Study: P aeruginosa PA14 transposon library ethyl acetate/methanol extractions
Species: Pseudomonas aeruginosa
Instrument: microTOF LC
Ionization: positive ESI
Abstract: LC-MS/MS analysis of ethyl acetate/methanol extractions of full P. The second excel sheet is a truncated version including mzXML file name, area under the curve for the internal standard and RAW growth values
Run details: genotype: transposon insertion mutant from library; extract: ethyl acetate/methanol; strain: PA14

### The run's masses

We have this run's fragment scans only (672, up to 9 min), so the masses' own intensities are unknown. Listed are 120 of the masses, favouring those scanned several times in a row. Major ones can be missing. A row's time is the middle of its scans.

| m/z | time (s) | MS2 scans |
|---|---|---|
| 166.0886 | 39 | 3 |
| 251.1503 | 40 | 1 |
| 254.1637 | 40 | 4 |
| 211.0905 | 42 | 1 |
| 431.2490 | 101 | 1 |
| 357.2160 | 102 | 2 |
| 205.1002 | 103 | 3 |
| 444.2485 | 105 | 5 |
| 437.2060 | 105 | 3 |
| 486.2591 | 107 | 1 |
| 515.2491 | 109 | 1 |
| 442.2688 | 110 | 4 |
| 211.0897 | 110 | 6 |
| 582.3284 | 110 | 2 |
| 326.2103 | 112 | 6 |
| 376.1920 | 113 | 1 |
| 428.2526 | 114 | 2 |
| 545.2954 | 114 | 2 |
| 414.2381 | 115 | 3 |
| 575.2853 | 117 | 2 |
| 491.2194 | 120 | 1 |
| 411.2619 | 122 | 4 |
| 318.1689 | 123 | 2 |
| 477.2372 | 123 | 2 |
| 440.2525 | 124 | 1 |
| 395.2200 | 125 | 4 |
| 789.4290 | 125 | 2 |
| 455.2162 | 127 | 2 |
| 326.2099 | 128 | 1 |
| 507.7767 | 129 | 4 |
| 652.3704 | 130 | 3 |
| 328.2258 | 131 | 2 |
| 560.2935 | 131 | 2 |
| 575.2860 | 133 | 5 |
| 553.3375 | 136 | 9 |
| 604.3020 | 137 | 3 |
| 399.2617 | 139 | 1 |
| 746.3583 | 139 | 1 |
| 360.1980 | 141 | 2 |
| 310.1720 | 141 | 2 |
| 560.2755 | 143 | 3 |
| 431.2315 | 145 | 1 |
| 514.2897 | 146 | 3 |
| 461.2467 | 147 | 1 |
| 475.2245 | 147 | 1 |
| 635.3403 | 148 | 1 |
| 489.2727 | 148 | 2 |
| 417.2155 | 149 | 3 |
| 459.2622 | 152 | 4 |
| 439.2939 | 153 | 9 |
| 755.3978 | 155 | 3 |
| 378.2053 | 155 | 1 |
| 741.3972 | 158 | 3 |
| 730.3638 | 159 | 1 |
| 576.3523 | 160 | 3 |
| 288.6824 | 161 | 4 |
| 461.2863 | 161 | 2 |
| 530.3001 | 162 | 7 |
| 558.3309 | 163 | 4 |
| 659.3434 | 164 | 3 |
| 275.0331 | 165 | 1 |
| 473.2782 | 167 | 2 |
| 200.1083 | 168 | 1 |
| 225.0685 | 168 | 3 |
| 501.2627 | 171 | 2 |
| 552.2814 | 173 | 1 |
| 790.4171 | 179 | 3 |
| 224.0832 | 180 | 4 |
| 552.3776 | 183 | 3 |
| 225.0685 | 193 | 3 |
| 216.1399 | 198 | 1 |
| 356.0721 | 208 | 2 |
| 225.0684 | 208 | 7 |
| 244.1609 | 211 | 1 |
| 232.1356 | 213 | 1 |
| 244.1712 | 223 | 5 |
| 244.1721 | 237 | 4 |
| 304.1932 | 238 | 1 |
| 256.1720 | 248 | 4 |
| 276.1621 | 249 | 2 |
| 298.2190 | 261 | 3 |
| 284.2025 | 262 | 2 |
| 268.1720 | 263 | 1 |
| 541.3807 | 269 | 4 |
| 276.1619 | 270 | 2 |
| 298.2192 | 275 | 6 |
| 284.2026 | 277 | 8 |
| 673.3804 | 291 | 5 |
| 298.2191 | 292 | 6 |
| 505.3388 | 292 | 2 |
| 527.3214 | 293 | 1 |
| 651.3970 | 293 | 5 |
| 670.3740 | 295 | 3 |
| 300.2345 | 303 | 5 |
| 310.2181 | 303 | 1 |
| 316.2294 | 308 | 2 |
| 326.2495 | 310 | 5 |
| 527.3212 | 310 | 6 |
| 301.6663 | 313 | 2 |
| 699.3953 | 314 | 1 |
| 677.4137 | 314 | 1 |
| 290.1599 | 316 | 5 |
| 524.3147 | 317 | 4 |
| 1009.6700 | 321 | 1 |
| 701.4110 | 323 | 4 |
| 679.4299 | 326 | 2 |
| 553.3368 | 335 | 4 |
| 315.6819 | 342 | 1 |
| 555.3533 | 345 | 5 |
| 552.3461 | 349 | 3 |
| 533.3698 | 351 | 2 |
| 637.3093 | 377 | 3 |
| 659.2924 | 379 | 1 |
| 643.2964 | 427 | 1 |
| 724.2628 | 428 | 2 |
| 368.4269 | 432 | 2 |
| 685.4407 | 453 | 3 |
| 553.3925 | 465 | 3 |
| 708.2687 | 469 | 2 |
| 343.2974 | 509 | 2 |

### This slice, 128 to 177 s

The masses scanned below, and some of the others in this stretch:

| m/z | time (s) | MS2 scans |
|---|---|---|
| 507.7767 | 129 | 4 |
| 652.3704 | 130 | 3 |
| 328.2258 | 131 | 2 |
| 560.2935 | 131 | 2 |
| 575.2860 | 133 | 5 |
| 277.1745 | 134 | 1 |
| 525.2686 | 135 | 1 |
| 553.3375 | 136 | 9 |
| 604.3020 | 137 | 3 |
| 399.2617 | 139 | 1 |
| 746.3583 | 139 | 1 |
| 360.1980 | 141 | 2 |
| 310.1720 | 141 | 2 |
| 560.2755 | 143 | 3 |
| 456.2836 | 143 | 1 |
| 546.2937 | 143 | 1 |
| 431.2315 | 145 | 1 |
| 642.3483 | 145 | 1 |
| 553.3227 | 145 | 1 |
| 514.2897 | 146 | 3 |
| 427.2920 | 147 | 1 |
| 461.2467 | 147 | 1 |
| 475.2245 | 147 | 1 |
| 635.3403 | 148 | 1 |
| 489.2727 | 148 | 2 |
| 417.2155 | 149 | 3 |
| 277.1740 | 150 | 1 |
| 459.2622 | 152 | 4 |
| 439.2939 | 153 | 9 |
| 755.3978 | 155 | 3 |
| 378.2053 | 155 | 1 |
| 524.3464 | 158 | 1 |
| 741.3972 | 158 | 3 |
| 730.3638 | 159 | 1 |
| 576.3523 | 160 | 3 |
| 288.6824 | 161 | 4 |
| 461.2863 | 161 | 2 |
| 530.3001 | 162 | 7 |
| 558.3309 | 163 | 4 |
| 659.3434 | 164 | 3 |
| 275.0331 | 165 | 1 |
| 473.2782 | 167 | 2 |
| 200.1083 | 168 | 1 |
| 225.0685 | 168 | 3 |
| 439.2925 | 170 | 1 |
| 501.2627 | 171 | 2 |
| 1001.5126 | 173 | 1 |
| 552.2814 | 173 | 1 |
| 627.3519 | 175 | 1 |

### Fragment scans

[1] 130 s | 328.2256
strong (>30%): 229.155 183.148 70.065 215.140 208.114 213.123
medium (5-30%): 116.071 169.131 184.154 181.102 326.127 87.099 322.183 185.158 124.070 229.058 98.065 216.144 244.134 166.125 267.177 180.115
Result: Best ion formula, uncertain: C16H30N3O4+.
Ranked candidates for C16H29N3O4 [M+H]+: Diprotin B, CC(C)CC(NC(=O)C1CCCN1C(=O)C(N)C(C)C)C(=O)O (31%); CCC(C)C(NC(=O)C1CCCN1C(=O)C(N)C(C)C)C(=O)O (8%); not listed (61%)
Annotated peaks: 229.155: C11H21N2O3+ loss of C5H9NO; 215.140: C10H19N2O3+; 213.123: C10H17N2O3+; 183.148: C10H19N2O+; 181.102: C14H13+; 116.071: C5H10NO2+; 70.065: C4H8N+

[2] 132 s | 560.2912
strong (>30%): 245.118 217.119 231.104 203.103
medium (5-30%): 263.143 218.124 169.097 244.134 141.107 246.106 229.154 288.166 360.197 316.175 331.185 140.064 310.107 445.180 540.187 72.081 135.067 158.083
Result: C24H42N5O10+; most likely C24H41N5O10 as [M+H]+. No structure assigned. Likely class: Polypeptides. This scan alone may not settle the call.
Ranked candidates for C24H41N5O10 [M+H]+: CCC(C)C(NC(=O)C(CCC(=O)O)NC(=O)C(N)C(C)O)C(=O)N1CCCC1C(=O)NC(C(=O)O)C(C)O (in silico) (11%); CC(C)CC(NC(=O)C(CCC(=O)O)NC(=O)C(N)C(C)O)C(=O)N1CCCC1C(=O)NC(C(=O)O)C(C)O (in silico) (7%); not listed (82%)
Annotated peaks: 445.180: C19H29N2O10+; 360.197: C12H30N3O9+; 310.107: C13H16N3O6+; 288.166: C11H22N5O4+; 263.143: C19H19O+; 245.118: C15H17O3+; 244.134: C15H18NO2+; 231.104: C14H15O3+; 229.154: C11H21N2O3+; 217.119: C9H17N2O4+; 203.103: C8H15N2O4+; 169.097: C8H13N2O2+; 72.081: C4H10N+

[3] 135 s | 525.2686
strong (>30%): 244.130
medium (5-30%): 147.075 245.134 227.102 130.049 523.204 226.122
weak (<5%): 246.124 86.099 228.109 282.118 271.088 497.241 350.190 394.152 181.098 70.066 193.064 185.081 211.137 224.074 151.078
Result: C23H37N6O8+; most likely C23H36N6O8 as [M+H]+. No structure assigned.
Ranked candidates for C23H36N6O8 [M+H]+: CC(C)CC(NC(=O)CNC(=O)C1CCC(=O)N1)C(=O)N1CCCC1C(=O)NC(CCC(N)=O)C(=O)O (in silico) (6%); CCC(C)C(NC(=O)CNC(=O)C1CCC(=O)N1)C(=O)N1CCCC1C(=O)NC(CCC(N)=O)C(=O)O (in silico) (4%); not listed (90%)
Annotated peaks: 246.124: C13H16N3O2+; 226.122: C15H16NO+; 147.075: C5H11N2O3+; 130.049: C5H8NO3+

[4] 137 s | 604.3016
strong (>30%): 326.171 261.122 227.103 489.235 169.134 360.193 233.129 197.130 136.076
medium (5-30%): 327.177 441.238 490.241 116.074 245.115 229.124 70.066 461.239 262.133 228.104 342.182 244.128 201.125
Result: C29H42N5O9+; most likely C29H41N5O9 as [M+H]+. No structure assigned. This scan alone may not settle the call.
Ranked candidates for C29H41N5O9 [M+H]+: beta-casochemotide-1, CC(C)C(NC(=O)C1CCCN1C(=O)C(N)Cc1ccc(O)cc1)C(=O)NC(CCC(=O)O)C(=O)N1CCCC1C(=O)O (19%); CC(C)C(NC(=O)C(CCC(=O)O)NC(=O)C1CCCN1C(=O)C(N)Cc1ccc(O)cc1)C(=O)N1CCCC1C(=O)O (in silico) (4%); not listed (77%)
Annotated peaks: 489.235: C24H33N4O7+; 342.182: C19H24N3O3+; 262.133: C17H16N3+; 233.129: C13H17N2O2+; 229.124: C15H17O2+; 227.103: C10H15N2O4+; 197.130: C10H17N2O2+; 169.134: C9H17N2O+; 136.076: C8H10NO+; 70.066: C4H8N+

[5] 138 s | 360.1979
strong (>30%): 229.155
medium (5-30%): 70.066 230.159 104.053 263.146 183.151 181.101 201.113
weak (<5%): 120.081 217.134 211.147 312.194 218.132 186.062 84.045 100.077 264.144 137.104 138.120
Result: Best ion formula, uncertain: C16H30N3O4S+. This scan alone may not settle the call.
Ranked candidates for C16H29N3O4S [M+H]+: Met-Pro-Ile, CCC(C)C(NC(=O)C1CCCN1C(=O)C(N)CCSC)C(=O)O (24%); Met-Pro-Leu, CSCCC(N)C(=O)N1CCCC1C(=O)NC(CC(C)C)C(=O)O (6%); CSCCC(N)C(=O)N1CCC(C(=O)NC(C(=O)O)C(C)C)CC1 (3%); not listed (67%)
Annotated peaks: 229.155: C11H21N2O3+; 201.113: C10H17O4+; 183.151: C10H19N2O+; 120.081: C8H10N+; 104.053: C4H10NS+; 70.066: C4H8N+

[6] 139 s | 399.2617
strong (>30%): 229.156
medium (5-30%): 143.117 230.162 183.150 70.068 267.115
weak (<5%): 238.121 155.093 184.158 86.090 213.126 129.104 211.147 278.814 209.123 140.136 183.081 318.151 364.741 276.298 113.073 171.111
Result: C19H35N4O5+; most likely C19H34N4O5 as [M+H]+. No structure assigned.
Ranked candidates for C19H34N4O5 [M+H]+: CCC(C)C(NC(=O)C1CCCN1C(=O)C(NC(=O)C(C)N)C(C)C)C(=O)O (15%); not listed (85%)
Annotated peaks: 229.156: C11H21N2O3+; 183.150: C10H19N2O+; 155.093: C6H11N4O+; 143.117: C7H15N2O+

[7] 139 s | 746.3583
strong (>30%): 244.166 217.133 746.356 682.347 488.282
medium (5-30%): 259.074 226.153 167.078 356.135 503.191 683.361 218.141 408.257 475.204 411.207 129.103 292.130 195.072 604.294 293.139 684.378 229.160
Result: Best ion formula, uncertain: C35H52N7O9S+. This scan alone may not settle the call.
Ranked candidates for C35H51N7O9S [M+H]+: CS(=O)CCC(NC(=O)C1CCC(=O)N1)C(=O)N1CCCC1C(=O)NC(Cc1ccccc1)C(=O)N1CCCC1C(=O)NC(CCCCN)C(=O)O (in silico) (10%); not listed (90%)
Annotated peaks: 746.356: C35H52N7O9S+ precursor; 684.378: C34H50N7O8+ loss of CH2OS; 244.166: C11H22N3O3+; 217.133: C13H17N2O+; 129.103: C6H13N2O+

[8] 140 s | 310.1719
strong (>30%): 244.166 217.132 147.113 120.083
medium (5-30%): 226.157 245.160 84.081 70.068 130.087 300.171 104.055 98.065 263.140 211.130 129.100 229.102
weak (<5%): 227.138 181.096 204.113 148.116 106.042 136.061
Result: Best ion formula, uncertain: C19H21FN3+. This scan alone may not settle the call. Some main peaks are unassigned, so the spectrum may be mixed.

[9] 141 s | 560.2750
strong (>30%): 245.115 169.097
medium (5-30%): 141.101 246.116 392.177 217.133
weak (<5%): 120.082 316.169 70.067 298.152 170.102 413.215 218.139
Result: Likely CC(N)C(=O)N1CCCC1C(=O)NC(Cc1ccccc1)C(=O)N1CCCC1C(=O)NC(CCC(=O)O)C(=O)O or a close isomer (C27H37N5O8, [M+H]+). Likely class: Polypeptides.
Annotated peaks: 217.133: C13H17N2O+; 169.097: C8H13N2O2+; 141.101: C7H13N2O+; 120.082: C8H10N+

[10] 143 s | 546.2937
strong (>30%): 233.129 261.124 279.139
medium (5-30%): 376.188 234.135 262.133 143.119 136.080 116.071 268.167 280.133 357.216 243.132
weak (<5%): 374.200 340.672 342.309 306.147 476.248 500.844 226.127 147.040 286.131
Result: [M+H]+ of C27H39N5O7; a weak lead is CC(N)C(=O)NC(C(=O)N1CCCC1C(=O)NC(Cc1ccc(O)cc1)C(=O)N1CCCC1C(=O)O)C(C)C or something close to it. Likely class: Polypeptides.
Annotated peaks: 476.248: C23H34N5O6+ loss of C4H6O; 280.133: C18H18NO2+; 279.139: C19H19O2+; 262.133: C17H16N3+; 261.124: C14H17N2O3+; 233.129: C13H17N2O2+; 226.127: C8H20NO6+; 147.040: C4H7N2O4+; 143.119: C7H15N2O+; 116.071: C5H10NO2+

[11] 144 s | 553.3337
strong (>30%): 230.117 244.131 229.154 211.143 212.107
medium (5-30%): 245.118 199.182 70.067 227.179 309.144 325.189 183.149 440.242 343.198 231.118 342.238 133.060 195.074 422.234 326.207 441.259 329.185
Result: C26H45N6O7+; most likely C26H44N6O7 as [M+H]+. No structure assigned.
Annotated peaks: 325.189: C15H25N4O4+; 230.117: C14H16NO2+; 229.154: C11H21N2O3+; 227.179: C17H23+; 212.107: C14H14NO+; 211.143: C11H19N2O2+; 199.182: C11H23N2O+; 183.149: C10H19N2O+; 133.060: C4H9N2O3+; 70.067: C4H8N+

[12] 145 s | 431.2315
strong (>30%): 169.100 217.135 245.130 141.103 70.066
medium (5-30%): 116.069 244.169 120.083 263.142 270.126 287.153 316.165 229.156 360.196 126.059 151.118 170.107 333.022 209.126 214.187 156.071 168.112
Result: C22H31N4O5+; most likely C22H30N4O5 as [M+H]+. No structure assigned. Likely class: Polypeptides. This scan alone may not settle the call.
Ranked candidates for C22H30N4O5 [M+H]+: CC(N)C(=O)N1CCCC1C(=O)NC(Cc1ccccc1)C(=O)N1CCCC1C(=O)O (in silico) (17%); not listed (83%)
Annotated peaks: 316.165: C17H22N3O3+; 263.142: C19H19O+; 244.169: C16H22NO+; 229.156: C11H21N2O3+; 217.135: C13H17N2O+; 169.100: C13H13+; 168.112: C8H14N3O+; 151.118: C4H15N4O2+; 141.103: C7H13N2O+; 120.083: C8H10N+; 70.066: C4H8N+

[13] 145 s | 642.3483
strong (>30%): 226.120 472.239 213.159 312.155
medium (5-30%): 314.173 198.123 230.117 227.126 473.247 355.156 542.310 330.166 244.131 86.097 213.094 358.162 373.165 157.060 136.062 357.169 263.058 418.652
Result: Best ion formula, uncertain: C28H48N7O10+. This scan alone may not settle the call.
Annotated peaks: 473.247: C22H37N2O9+; 213.159: C11H21N2O2+; 198.123: C9H16N3O2+; 157.060: C6H9N2O3+; 86.097: C5H12N+

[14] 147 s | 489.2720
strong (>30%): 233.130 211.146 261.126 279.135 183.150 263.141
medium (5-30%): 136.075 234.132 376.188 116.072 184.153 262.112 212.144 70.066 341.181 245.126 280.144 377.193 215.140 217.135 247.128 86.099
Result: C25H37N4O6+; most likely C25H36N4O6 as [M+H]+. No structure assigned. This scan alone may not settle the call.
Ranked candidates for C25H36N4O6 [M+H]+: CC(C)CC(N)C(=O)N1CCCC1C(=O)NC(Cc1ccc(O)cc1)C(=O)N1CCCC1C(=O)O (24%); CCC(C)C(N)C(=O)N1CCCC1C(=O)NC(Cc1ccc(O)cc1)C(=O)N1CCCC1C(=O)O (in silico) (4%); not listed (72%)
Annotated peaks: 341.181: C15H25N4O5+; 280.144: C17H18N3O+; 247.128: C10H19N2O5+; 217.135: C13H17N2O+; 215.140: C10H19N2O3+; 212.144: C15H18N+; 183.150: C10H19N2O+; 136.075: C8H10NO+; 116.072: C5H10NO2+; 70.066: C4H8N+

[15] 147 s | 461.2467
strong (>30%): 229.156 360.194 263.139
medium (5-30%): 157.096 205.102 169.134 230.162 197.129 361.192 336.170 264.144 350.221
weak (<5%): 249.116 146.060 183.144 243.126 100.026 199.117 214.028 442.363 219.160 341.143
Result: C20H37N4O6S+; most likely C20H36N4O6S as [M+H]+. No structure assigned. Likely class: Carboxylic acids and derivatives. This scan alone may not settle the call.
Ranked candidates for C20H36N4O6S [M+H]+: CCC(C)C(NC(=O)C1CCCN1C(=O)C(CCSC)NC(=O)C(N)C(C)O)C(=O)O (in silico) (9%); CSCCC(NC(=O)C(N)C(C)O)C(=O)N1CCCC1C(=O)NC(CC(C)C)C(=O)O (in silico) (4%); not listed (87%)
Annotated peaks: 361.192: C15H29N4O4S+; 263.139: C14H19N2O3+; 197.129: C10H17N2O2+; 169.134: C9H17N2O+; 157.096: C7H13N2O2+; 146.060: C9H8NO+

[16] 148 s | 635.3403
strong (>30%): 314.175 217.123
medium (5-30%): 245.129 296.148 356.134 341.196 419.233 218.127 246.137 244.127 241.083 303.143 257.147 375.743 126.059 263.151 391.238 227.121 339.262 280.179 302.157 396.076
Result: Best ion formula, uncertain: C30H47N6O9+. This scan alone may not settle the call.
Annotated peaks: 419.233: C21H31N4O5+; 396.076: C14H14N5O9+; 314.175: C19H24NO3+; 246.137: C12H16N5O+; 245.129: C14H17N2O2+; 217.123: C14H17O2+

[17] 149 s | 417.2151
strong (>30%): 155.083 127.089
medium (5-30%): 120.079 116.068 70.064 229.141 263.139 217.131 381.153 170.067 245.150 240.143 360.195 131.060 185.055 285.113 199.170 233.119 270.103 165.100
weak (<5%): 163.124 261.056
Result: Best ion formula, uncertain: C21H29N4O5+. This scan alone may not settle the call.
Ranked candidates for C21H28N4O5 [M+H]+: NC(Cc1ccccc1)C(=O)N1CCCC1C(=O)NCC(=O)N1CCCC1C(=O)O (23%); NCC(=O)N1CCCC1C(=O)NC(Cc1ccccc1)C(=O)N1CCCC1C(=O)O (in silico) (5%); not listed (72%)
Annotated peaks: 360.195: C19H26N3O4+ loss of C2H3NO; 270.103: C18H12N3+; 263.139: C14H19N2O3+; 245.150: C11H21N2O4+; 217.131: C8H17N4O3+; 199.170: C12H23O2+; 185.055: C7H9N2O4+; 163.124: C10H15N2+; 155.083: C7H11N2O2+; 131.060: C8H7N2+; 120.079: C8H10N+; 70.064: C4H8N+

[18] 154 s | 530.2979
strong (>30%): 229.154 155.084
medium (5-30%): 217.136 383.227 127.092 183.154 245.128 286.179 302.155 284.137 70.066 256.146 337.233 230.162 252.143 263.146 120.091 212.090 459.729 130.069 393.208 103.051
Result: Best ion formula, uncertain: C27H40N5O6+.
Ranked candidates for C27H39N5O6 [M+H]+: CCC(C)C(NC(=O)C1CCCN1C(=O)C(Cc1ccccc1)NC(=O)C1CCCN1C(=O)CN)C(=O)O (11%); CC(C)CC(NC(=O)C1CCCN1C(=O)CNC(=O)C(Cc1ccccc1)NC(=O)C1CCCN1)C(=O)O (in silico) (5%); CC(C)CC(NC(=O)C1CCCN1C(=O)C(Cc1ccccc1)NC(=O)C1CCCN1C(=O)CN)C(=O)O (4%); not listed (80%)
Annotated peaks: 337.233: C15H33N2O6+; 256.146: C15H18N3O+; 245.128: C14H17N2O2+; 230.162: C9H20N5O2+; 229.154: C11H21N2O3+; 155.084: C12H11+; 103.051: C3H7N2O2+; 70.066: C4H8N+

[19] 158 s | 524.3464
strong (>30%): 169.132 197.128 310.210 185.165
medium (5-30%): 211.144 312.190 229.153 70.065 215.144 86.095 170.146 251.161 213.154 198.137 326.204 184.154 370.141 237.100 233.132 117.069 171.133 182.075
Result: [M+H]+ of C26H45N5O6; a weak lead is CC(C)CC(NC(=O)C(N)C(C)C)C(=O)N1CCCC1C(=O)NC(C(=O)N1CCCC1C(=O)O)C(C)C or something close to it. Likely class: Polypeptides. This scan alone may not settle the call.
Annotated peaks: 233.132: C18H17+; 229.153: C11H21N2O3+; 215.144: C15H19O+; 211.144: C11H19N2O2+; 197.128: C10H17N2O2+; 185.165: C10H21N2O+; 184.154: C8H18N5+; 182.075: C4H12N3O5+; 117.069: C9H9+; 86.095: C5H12N+; 70.065: C4H8N+

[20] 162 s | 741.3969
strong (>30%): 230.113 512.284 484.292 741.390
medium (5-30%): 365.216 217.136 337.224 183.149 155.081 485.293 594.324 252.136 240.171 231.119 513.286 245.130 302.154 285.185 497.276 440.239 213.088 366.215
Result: [M+H]+ of C36H52N8O9; a weak lead is CCC(C)C(NC(=O)C1CCCN1C(=O)CNC(=O)C1CCCN1C(=O)C(N)Cc1ccccc1)C(=O)N1CCCC1C(=O)NC(CC(N)=O)C(=O)O or something close to it.
Annotated peaks: 741.390: C36H53N8O9+ precursor; 240.171: C12H22N3O2+; 217.136: C13H17N2O+; 183.149: C10H19N2O+; 155.081: C7H11N2O2+

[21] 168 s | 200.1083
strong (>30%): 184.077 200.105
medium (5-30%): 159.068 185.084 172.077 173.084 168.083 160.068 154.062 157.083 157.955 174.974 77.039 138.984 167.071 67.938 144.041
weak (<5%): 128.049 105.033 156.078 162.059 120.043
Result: Best ion formula, uncertain: C13H14NO+. This scan alone may not settle the call.
Annotated peaks: 200.105: C13H14NO+ precursor; 184.077: C12H10NO+ loss of CH4; 172.077: C11H10NO+ loss of C2H4; 128.049: C9H6N+ loss of C4H8O; 120.043: C7H6NO+ loss of C6H8; 105.033: C7H5O+ loss of C6H9N; 77.039: C6H5+

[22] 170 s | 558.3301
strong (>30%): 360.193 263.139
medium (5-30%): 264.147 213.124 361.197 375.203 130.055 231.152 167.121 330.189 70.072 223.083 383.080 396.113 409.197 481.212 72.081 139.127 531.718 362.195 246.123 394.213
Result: Likely CC(C)C(N)C(=O)NC(C(=O)N1CCCC1C(=O)N1CCCC1C(=O)NC(Cc1ccccc1)C(=O)O)C(C)C or a close isomer (C29H43N5O6, [M+H]+). Likely class: Polypeptides. This scan alone may not settle the call.
Annotated peaks: 409.197: C25H29O5+; 375.203: C19H27N4O4+; 360.193: C19H26N3O4+; 263.139: C14H19N2O3+; 246.123: C13H16N3O2+; 231.152: C14H19N2O+; 223.083: C9H11N4O3+; 213.124: C10H17N2O3+; 72.081: C4H10N+

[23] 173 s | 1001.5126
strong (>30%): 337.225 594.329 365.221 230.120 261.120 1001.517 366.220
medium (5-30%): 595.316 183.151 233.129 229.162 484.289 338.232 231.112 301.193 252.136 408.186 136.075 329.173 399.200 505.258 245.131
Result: Best ion formula, uncertain: C50H69N10O12+. This scan alone may not settle the call.
Ranked candidates for C50H68N10O12 [M+H]+: CCC(C)C(NC(=O)C1CCCN1C(=O)CNC(=O)C1CCCN1C(=O)C(Cc1ccccc1)NC(=O)C1CCCN1C(=O)C(N)Cc1ccc(O)cc1)C(=O)N1CCCC1C(=O)NC(CC(N)=O)C(=O)O (22%); not listed (78%)
Annotated peaks: 1001.517: C50H69N10O12+ precursor; 233.129: C13H17N2O2+; 183.151: C10H19N2O+; 136.075: C8H10NO+

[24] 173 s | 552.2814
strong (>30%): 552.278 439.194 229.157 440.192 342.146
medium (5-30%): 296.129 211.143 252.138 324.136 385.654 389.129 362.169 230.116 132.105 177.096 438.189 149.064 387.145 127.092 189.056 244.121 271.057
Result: C27H39N5NaO6+; most likely C27H39N5O6 as [M+Na]+. No structure assigned. This scan alone may not settle the call.
Ranked candidates for C27H39N5O6 [M+Na]+: CC(C)CC(NC(=O)C1CCCN1C(=O)C(Cc1ccccc1)NC(=O)C1CCCN1C(=O)CN)C(=O)O (5%); CCC(C)C(NC(=O)C1CCCN1C(=O)C(Cc1ccccc1)NC(=O)C1CCCN1C(=O)CN)C(=O)O (4%); CCC(C)C(NC(=O)C1CCCN1C(=O)C(Cc1ccccc1)NC(=O)CNC(=O)C1CCCN1)C(=O)O (in silico) (4%); not listed (87%)
Annotated peaks: 552.278: C27H39N5NaO6+ precursor; 324.136: C18H18N3O3+; 296.129: C18H18NO3+; 189.056: C11H9O3+

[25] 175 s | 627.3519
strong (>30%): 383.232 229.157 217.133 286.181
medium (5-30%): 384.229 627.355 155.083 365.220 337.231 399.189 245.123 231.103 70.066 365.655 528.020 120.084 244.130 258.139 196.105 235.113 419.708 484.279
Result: Likely Isoleucine, L-prolyl-phenylalanyl-prolylglycyl-prolyl-, CCC(C)C(NC(=O)C1CCCN1C(=O)CNC(=O)C1CCCN1C(=O)C(Cc1ccccc1)NC(=O)C1CCCN1)C(=O)O or a close isomer (C32H46N6O7, [M+H]+).
Annotated peaks: 627.355: C32H47N6O7+ precursor; 286.181: C18H24NO2+; 258.139: C6H20N5O6+; 217.133: C13H17N2O+; 155.083: C7H11N2O2+; 70.066: C4H8N+

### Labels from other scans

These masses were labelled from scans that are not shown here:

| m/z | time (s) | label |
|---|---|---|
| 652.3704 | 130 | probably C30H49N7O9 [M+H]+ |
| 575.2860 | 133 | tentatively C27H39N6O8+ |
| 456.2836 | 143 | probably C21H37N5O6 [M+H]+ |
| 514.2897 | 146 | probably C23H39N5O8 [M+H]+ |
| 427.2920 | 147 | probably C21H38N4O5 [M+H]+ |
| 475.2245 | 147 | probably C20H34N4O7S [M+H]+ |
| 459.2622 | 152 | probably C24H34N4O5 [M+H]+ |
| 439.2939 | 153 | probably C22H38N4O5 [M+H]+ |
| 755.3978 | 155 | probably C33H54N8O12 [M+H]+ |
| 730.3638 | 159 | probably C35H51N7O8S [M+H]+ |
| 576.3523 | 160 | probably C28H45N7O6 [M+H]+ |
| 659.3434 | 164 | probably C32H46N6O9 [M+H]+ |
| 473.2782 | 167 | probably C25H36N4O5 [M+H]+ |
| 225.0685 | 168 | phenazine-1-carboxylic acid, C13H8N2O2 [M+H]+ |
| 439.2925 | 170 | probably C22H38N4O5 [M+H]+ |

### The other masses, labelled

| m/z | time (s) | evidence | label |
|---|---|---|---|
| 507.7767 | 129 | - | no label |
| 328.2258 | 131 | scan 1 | tentatively C16H30N3O4+ |
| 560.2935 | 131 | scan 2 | probably C24H41N5O10 [M+H]+ |
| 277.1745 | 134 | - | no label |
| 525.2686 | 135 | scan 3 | probably C23H36N6O8 [M+H]+ |
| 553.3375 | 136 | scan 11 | probably C26H44N6O7 [M+H]+ |
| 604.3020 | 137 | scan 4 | probably C29H41N5O9 [M+H]+ |
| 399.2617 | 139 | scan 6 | probably C19H34N4O5 [M+H]+ |
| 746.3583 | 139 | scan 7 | tentatively C35H52N7O9S+ |
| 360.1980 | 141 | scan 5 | tentatively C16H30N3O4S+ |
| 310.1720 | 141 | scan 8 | tentatively C19H21FN3+ (the spectrum may be mixed) |
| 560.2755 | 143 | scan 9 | likely CC(N)C(=O)N1CCCC1C(=O)NC(Cc1ccccc1)C(=O)N1CCCC1C(=O)NC(CCC(=O)O)C(=O)O or an isomer, C27H37N5O8 [M+H]+ |
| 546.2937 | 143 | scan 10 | tentatively CC(N)C(=O)NC(C(=O)N1CCCC1C(=O)NC(Cc1ccc(O)cc1)C(=O)N1CCCC1C(=O)O)C(C)C or an isomer, C27H39N5O7 [M+H]+ |
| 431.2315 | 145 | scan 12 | probably C22H30N4O5 [M+H]+ |
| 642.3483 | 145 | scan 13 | tentatively C28H48N7O10+ |
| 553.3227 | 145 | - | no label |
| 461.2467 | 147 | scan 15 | probably C20H36N4O6S [M+H]+ |
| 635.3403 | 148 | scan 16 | tentatively C30H47N6O9+ |
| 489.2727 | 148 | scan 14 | probably C25H36N4O6 [M+H]+ |
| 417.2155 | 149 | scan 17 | tentatively C21H29N4O5+ |
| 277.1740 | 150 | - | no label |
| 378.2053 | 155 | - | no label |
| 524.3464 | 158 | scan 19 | tentatively CC(C)CC(NC(=O)C(N)C(C)C)C(=O)N1CCCC1C(=O)NC(C(=O)N1CCCC1C(=O)O)C(C)C or an isomer, C26H45N5O6 [M+H]+ |
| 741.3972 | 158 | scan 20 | tentatively CCC(C)C(NC(=O)C1CCCN1C(=O)CNC(=O)C1CCCN1C(=O)C(N)Cc1ccccc1)C(=O)N1CCCC1C(=O)NC(CC(N)=O)C(=O)O or an isomer, C36H52N8O9 [M+H]+ |
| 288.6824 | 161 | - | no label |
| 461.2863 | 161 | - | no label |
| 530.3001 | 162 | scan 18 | tentatively C27H40N5O6+ |
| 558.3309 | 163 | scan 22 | likely CC(C)C(N)C(=O)NC(C(=O)N1CCCC1C(=O)N1CCCC1C(=O)NC(Cc1ccccc1)C(=O)O)C(C)C or an isomer, C29H43N5O6 [M+H]+ |
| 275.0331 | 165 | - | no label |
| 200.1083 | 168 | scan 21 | tentatively C13H14NO+ |
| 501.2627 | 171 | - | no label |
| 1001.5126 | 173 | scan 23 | tentatively C50H69N10O12+ |
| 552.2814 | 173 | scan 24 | probably C27H39N5O6 [M+Na]+ |
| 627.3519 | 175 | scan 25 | likely Isoleucine, L-prolyl-phenylalanyl-prolylglycyl-prolyl- or an isomer, C32H46N6O7 [M+H]+ |